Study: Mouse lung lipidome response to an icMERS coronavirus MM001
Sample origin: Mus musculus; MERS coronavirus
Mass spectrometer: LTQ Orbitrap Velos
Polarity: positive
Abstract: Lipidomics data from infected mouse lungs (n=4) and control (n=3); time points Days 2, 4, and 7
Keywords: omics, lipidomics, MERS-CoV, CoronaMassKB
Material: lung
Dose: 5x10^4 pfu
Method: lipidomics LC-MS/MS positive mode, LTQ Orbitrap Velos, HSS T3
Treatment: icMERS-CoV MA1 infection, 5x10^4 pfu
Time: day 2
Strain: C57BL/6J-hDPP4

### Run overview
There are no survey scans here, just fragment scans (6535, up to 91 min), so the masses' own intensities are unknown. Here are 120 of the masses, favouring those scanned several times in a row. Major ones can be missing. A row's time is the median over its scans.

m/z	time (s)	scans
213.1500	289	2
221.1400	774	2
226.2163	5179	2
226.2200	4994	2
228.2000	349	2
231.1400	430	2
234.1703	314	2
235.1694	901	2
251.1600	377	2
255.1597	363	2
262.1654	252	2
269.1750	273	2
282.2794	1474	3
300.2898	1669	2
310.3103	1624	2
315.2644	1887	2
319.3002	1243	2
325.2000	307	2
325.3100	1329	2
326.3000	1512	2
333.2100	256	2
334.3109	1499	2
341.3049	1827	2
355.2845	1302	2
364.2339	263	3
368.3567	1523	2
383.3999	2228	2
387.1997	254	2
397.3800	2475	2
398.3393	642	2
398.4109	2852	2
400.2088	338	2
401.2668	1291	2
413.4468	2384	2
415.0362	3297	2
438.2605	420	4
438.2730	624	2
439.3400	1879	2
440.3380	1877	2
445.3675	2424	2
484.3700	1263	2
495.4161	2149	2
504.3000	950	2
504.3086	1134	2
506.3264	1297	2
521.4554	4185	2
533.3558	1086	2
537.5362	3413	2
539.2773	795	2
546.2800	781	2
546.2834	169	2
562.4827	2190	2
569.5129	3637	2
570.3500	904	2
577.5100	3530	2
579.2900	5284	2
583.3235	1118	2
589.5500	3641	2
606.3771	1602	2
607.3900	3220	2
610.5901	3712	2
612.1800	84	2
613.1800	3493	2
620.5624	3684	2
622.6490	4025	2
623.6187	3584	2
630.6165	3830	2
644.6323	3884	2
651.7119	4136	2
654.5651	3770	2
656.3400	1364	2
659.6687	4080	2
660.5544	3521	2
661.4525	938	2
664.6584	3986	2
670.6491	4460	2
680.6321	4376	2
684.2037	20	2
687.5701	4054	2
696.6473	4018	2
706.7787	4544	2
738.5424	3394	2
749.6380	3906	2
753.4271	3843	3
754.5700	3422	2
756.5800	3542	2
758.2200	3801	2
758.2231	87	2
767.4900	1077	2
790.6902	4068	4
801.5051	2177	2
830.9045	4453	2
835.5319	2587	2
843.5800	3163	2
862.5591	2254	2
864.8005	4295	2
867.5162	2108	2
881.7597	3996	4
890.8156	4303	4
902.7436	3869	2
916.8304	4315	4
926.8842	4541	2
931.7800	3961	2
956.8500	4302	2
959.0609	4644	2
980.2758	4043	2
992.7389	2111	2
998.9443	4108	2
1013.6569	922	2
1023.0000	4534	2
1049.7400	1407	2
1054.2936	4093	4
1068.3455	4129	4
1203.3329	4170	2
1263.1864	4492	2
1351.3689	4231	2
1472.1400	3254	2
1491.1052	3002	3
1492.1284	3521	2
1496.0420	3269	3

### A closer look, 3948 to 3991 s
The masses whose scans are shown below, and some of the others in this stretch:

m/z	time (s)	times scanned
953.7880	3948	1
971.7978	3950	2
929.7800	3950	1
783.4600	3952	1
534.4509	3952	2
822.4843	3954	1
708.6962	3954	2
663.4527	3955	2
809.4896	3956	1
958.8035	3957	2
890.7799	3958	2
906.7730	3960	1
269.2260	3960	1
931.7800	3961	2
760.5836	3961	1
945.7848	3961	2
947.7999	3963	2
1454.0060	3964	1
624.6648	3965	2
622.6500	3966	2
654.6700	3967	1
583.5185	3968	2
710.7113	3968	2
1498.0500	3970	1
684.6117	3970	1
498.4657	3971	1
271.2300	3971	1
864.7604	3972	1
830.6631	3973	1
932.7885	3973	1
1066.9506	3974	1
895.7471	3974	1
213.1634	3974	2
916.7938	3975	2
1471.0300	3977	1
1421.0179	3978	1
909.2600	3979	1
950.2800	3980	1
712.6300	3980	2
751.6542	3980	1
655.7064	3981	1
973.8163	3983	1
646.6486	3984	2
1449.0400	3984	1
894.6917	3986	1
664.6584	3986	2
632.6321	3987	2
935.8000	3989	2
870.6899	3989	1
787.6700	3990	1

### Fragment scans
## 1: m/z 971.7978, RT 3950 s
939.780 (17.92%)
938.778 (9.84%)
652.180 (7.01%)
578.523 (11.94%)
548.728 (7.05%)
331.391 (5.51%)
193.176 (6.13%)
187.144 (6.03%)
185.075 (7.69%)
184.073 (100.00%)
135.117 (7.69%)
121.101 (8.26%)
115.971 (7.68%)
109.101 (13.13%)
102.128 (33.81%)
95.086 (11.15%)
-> Small ions: 135.117 C10H15+, 121.101 C9H13+, 109.101 C8H13+, 102.128 C6H16N+, 95.086 C7H11+.

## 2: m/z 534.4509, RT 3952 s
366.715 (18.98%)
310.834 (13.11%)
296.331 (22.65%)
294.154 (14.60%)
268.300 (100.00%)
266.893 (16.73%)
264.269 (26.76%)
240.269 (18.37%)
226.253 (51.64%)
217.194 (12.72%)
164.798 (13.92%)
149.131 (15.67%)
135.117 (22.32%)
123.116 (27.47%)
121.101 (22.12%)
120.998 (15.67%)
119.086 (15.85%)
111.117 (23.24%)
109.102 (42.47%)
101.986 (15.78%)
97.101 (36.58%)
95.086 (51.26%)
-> Best ion formula, uncertain: C33H60NO4+. Estimated probability 0.56.
Peak formulas, by exact mass:
296.331 C20H42N+
268.300 C18H38N+
264.269 C18H34N+
240.269 C16H34N+
226.253 C15H32N+
217.194 C16H25+
149.131 C11H17+
135.117 C10H15+
123.116 C9H15+
121.101 C9H13+
119.086 C9H11+
111.117 C8H15+
109.102 C8H13+
97.101 C7H13+
95.086 C7H11+

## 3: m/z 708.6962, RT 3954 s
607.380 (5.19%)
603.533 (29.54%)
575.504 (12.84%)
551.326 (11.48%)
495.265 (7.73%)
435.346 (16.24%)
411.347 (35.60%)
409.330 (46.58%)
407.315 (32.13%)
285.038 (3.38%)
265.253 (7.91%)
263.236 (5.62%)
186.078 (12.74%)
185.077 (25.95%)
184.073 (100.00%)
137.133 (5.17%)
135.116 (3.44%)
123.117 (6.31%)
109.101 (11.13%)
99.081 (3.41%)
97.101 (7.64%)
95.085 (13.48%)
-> Small ions: 137.133 C10H17+, 123.117 C9H15+, 109.101 C8H13+, 97.101 C7H13+, 95.085 C7H11+.

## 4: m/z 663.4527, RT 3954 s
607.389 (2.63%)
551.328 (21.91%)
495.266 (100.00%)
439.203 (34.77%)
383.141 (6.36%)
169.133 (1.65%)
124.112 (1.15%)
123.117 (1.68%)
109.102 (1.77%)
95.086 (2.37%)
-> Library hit: Tris(2,4-di-tert-butylphenyl)phosphate; C42H63O4P; [M+H]+; CC(C)(C)c1ccc(OP(=O)(Oc2ccc(C(C)(C)C)cc2C(C)(C)C)Oc2ccc(C(C)(C)C)cc2C(C)(C)C)c(C(C)(C)C)c1. Compound class: Organic acids and derivatives > Organic phosphoric acids and derivatives.
Peak formulas, by exact mass:
607.389 C38H56O4P+ loss of C4H8
551.328 C34H48O4P+
495.266 C30H40O4P+
439.203 C26H32O4P+
383.141 C22H24O4P+

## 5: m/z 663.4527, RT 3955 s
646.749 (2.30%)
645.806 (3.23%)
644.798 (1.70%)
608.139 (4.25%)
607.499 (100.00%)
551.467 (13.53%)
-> The ion is C42H64O4P+. A better scan would help confirm this. Some main peaks are unassigned, so the spectrum may be mixed.

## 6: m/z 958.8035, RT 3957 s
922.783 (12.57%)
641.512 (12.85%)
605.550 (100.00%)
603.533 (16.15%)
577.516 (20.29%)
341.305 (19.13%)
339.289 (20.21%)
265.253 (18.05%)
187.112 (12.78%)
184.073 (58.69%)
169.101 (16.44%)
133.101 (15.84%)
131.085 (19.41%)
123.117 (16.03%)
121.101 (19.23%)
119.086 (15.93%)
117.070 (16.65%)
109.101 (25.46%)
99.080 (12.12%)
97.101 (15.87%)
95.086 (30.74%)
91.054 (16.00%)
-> Neutral losses: 2 H2O to 922.783. Small ions: 133.101 C10H13+, 123.117 C9H15+, 121.101 C9H13+, 119.086 C9H11+, 117.070 C9H9+, 109.101 C8H13+, 97.101 C7H13+, 95.086 C7H11+, 91.054 C7H7+. Often a marker: 91.054 (benzyl or tropylium); isomers are possible.

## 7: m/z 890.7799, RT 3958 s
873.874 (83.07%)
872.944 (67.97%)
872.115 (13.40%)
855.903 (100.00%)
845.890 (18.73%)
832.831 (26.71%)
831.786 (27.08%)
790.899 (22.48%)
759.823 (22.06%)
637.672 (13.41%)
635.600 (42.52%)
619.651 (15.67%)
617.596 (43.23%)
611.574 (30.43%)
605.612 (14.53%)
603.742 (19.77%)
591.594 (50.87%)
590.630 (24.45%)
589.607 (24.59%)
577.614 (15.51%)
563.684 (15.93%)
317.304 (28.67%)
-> Best ion formula, uncertain: C55H104NO7+. This spectrum alone may not be enough to confirm it.

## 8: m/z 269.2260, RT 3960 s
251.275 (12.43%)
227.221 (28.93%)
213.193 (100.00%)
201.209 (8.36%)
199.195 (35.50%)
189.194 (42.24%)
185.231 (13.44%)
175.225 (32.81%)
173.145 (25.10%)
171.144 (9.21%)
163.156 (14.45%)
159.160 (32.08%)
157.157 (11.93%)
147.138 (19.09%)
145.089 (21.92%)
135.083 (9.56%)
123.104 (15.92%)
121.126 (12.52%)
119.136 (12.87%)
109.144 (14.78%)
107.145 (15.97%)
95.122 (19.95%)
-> No annotation.

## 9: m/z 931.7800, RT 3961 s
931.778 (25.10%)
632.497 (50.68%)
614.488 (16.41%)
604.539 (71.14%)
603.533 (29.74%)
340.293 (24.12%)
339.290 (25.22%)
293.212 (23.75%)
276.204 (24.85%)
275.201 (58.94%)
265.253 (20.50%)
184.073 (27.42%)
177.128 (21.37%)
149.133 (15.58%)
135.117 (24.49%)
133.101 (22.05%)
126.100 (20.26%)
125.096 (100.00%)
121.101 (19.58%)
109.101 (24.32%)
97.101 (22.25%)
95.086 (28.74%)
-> Small ions: 149.133 C11H17+, 135.117 C10H15+, 133.101 C10H13+, 121.101 C9H13+, 109.101 C8H13+, 97.101 C7H13+, 95.086 C7H11+.

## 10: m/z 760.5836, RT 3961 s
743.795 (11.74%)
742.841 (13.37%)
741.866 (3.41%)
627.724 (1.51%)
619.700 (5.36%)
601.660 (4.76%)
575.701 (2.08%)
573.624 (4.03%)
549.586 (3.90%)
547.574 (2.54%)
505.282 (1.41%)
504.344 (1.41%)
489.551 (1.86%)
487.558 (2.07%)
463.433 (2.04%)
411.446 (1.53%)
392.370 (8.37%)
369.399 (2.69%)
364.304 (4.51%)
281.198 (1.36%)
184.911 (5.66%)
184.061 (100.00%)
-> Tentatively the lipid PC 34:1 (C42H83NO8P, [M]+). Estimated probability 0.56.
Peak formulas, by exact mass:
364.304 C19H42NO5+
184.061 C8H10NO4+

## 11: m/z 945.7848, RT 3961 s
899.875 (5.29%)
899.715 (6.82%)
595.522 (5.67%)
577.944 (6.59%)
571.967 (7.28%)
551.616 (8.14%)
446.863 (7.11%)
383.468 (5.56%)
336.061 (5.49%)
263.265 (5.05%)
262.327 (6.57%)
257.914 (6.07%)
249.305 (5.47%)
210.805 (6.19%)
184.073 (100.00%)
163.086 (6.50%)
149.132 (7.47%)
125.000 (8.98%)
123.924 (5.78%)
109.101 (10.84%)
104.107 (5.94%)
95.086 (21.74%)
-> Small ions: 149.132 C11H17+, 109.101 C8H13+, 104.107 C5H14NO+, 95.086 C7H11+.

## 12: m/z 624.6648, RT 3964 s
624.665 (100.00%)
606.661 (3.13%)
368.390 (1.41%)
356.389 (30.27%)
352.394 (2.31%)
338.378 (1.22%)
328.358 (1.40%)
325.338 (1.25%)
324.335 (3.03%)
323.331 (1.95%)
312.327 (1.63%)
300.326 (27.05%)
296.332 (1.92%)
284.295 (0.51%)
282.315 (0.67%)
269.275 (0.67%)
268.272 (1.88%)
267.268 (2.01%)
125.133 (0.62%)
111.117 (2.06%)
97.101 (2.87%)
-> Small ions: 111.117 C8H15+, 97.101 C7H13+. Candidate ion formulas, none certain: C41H86NO2+ 0.47.

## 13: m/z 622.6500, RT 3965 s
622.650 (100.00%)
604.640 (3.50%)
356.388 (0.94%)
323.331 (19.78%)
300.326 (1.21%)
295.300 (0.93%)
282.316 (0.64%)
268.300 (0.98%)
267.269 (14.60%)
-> Best ion formula, uncertain: C41H84NO2+. Estimated probability 0.86.
Peak formulas, by exact mass:
622.650 precursor
604.640 C41H82NO+ loss of H2O
356.388 C23H50NO+
323.331 C22H43O+
300.326 C19H42NO+
295.300 C20H39O+
268.300 C18H38N+
267.269 C18H35O+

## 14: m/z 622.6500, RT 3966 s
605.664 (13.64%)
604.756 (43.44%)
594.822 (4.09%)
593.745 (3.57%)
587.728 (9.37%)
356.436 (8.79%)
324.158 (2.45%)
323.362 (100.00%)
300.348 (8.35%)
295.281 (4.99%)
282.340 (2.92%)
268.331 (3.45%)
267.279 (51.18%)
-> Best ion formula, uncertain: C41H84NO2+. A better scan would help confirm this.

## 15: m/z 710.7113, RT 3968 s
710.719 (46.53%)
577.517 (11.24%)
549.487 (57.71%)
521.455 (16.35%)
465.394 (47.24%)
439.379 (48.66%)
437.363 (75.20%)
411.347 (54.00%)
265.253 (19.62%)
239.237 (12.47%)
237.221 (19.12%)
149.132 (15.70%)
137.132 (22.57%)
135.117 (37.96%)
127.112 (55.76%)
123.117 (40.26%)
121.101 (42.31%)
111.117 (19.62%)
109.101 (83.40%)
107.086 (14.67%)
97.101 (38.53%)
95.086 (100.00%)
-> Small ions: 137.132 C10H17+, 135.117 C10H15+, 123.117 C9H15+, 121.101 C9H13+, 111.117 C8H15+, 109.101 C8H13+, 107.086 C8H11+, 97.101 C7H13+, 95.086 C7H11+.

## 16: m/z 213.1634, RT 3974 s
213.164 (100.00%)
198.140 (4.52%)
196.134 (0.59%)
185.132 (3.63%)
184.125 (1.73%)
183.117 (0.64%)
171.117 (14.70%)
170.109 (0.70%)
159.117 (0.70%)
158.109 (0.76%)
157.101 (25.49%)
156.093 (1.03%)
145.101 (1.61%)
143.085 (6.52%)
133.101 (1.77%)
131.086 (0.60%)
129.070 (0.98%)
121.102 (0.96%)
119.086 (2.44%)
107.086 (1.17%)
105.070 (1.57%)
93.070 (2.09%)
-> The ion is C16H21+. Estimated probability 0.92.
Peak formulas, by exact mass:
213.164 precursor
185.132 C14H17+ loss of C2H4
171.117 C13H15+ loss of C3H6
157.101 C12H13+ loss of C4H8
145.101 C11H13+ loss of C5H8
143.085 C11H11+ loss of C5H10
133.101 C10H13+ loss of C6H8
119.086 C9H11+ loss of C7H10
107.086 C8H11+
105.070 C8H9+
93.070 C7H9+

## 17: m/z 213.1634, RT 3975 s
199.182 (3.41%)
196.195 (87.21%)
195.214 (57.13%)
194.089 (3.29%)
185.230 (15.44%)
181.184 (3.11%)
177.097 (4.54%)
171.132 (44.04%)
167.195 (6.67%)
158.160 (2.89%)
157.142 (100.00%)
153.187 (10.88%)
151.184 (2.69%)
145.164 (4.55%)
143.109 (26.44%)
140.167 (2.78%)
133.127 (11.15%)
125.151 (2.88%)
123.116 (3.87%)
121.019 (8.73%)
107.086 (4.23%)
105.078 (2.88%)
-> Best ion formula, uncertain: C16H21+. A better scan would help confirm this. Some main peaks are unassigned, so the spectrum may be mixed.

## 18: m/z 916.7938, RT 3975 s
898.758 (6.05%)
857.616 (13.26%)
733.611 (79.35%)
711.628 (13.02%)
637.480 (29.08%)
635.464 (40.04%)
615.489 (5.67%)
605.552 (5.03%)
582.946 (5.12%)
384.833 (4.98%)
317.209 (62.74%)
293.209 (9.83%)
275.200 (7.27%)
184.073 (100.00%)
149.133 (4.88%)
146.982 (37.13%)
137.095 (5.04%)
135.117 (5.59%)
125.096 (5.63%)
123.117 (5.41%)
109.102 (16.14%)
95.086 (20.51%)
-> Small ions: 135.117 C10H15+, 123.117 C9H15+, 109.102 C8H13+, 95.086 C7H11+.

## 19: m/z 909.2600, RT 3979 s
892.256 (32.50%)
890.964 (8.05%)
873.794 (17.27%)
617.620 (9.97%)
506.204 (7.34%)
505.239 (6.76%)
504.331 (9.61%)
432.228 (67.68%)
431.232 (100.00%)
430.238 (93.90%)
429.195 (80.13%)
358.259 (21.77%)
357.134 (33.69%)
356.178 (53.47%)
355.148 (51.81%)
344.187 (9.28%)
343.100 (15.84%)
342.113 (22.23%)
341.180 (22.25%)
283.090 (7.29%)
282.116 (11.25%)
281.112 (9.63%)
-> Reads as siloxane background ion. A better scan would help confirm this. Estimated probability 0.92.

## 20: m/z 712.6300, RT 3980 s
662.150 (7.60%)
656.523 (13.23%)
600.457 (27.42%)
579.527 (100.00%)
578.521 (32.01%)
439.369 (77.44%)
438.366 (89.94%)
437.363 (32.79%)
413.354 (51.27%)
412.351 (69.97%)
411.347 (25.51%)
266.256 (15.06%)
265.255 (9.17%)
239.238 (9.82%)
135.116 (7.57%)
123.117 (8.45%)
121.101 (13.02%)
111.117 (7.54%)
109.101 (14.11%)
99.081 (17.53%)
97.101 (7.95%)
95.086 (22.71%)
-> Small ions: 123.117 C9H15+, 121.101 C9H13+, 111.117 C8H15+, 109.101 C8H13+, 97.101 C7H13+, 95.086 C7H11+.

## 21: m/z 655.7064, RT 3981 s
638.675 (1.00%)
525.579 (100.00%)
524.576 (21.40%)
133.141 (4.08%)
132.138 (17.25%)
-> Reads as inorganic or metal-containing ion. Estimated probability 0.80.

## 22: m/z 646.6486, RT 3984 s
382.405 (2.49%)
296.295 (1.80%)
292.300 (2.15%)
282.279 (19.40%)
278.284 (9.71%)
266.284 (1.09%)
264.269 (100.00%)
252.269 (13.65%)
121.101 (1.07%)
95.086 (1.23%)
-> Fragments are those of a ceramide. Mass fits Cer 18:1;O2/25:0, C43H85NO3, as [M+H-H2O]+. Double-bond positions are not determined.
Peak formulas, by exact mass:
282.279 C18H36NO+
278.284 C19H36N+
264.269 C18H34N+
252.269 C17H34N+

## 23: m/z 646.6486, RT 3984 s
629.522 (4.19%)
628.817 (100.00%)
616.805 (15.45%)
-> The ion is C43H84NO2+. A better scan would help confirm this. Some main peaks are unassigned, so the spectrum may be mixed.

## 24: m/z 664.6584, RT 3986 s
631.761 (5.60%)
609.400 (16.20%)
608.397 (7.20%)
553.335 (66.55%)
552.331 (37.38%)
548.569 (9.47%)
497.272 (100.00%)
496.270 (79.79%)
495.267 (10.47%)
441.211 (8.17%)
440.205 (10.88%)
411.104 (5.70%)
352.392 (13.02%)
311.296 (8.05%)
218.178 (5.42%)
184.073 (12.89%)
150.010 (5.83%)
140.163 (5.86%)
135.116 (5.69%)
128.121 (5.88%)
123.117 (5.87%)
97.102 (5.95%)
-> Small ions: 123.117 C9H15+, 97.102 C7H13+.

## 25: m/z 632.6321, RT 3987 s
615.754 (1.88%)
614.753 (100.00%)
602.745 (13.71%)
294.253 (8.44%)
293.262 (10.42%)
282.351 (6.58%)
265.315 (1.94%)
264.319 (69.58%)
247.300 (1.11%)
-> The ion is C42H82NO2+. A better scan would help confirm this. Some main peaks are unassigned, so the spectrum may be mixed.

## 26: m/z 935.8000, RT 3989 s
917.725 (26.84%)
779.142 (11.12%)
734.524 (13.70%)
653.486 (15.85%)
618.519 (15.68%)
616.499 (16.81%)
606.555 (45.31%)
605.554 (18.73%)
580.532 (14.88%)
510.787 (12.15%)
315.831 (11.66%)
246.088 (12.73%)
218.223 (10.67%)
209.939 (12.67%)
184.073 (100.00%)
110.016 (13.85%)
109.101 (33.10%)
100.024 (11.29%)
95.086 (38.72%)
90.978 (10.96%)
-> Small ions: 109.101 C8H13+, 95.086 C7H11+.

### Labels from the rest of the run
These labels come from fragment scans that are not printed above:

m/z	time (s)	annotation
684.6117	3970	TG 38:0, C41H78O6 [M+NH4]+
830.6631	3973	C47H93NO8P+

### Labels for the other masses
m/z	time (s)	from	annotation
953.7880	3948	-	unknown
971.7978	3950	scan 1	unknown
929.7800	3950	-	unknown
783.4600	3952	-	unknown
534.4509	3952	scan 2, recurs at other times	tentatively C33H60NO4+ (perhaps background, or a peak's tail)
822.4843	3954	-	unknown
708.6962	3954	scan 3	unknown
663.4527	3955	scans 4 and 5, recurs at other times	putatively Tris(2,4-di-tert-butylphenyl)phosphate, C42H63O4P [M+H]+, usually a lab contaminant (perhaps background, or a peak's tail)
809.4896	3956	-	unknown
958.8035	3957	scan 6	unknown
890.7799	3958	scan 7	tentatively C55H104NO7+
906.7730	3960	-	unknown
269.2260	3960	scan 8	unknown
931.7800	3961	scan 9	unknown
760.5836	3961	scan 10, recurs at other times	tentatively PC 34:1, C42H83NO8P [M]+ (perhaps background, or a peak's tail)
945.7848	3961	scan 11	unknown
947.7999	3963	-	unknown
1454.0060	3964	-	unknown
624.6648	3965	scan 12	unknown
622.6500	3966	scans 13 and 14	tentatively C41H84NO2+
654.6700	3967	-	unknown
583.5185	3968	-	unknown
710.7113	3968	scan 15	unknown
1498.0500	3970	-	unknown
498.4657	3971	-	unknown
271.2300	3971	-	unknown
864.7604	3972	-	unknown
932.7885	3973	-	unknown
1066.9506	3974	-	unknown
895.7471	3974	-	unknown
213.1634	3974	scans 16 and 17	C16H21+
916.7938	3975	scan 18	unknown
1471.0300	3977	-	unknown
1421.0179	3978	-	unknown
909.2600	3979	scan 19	probably a siloxane background ion
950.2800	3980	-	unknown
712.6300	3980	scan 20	unknown
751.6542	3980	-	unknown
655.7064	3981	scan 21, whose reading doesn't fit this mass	unknown
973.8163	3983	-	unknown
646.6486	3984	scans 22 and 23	Cer 18:1;O2/25:0, C43H85NO3 [M+H-H2O]+
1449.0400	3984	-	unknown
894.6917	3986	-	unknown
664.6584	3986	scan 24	unknown
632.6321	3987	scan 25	probably C42H82NO2+ (the spectrum may be mixed)
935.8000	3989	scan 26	unknown
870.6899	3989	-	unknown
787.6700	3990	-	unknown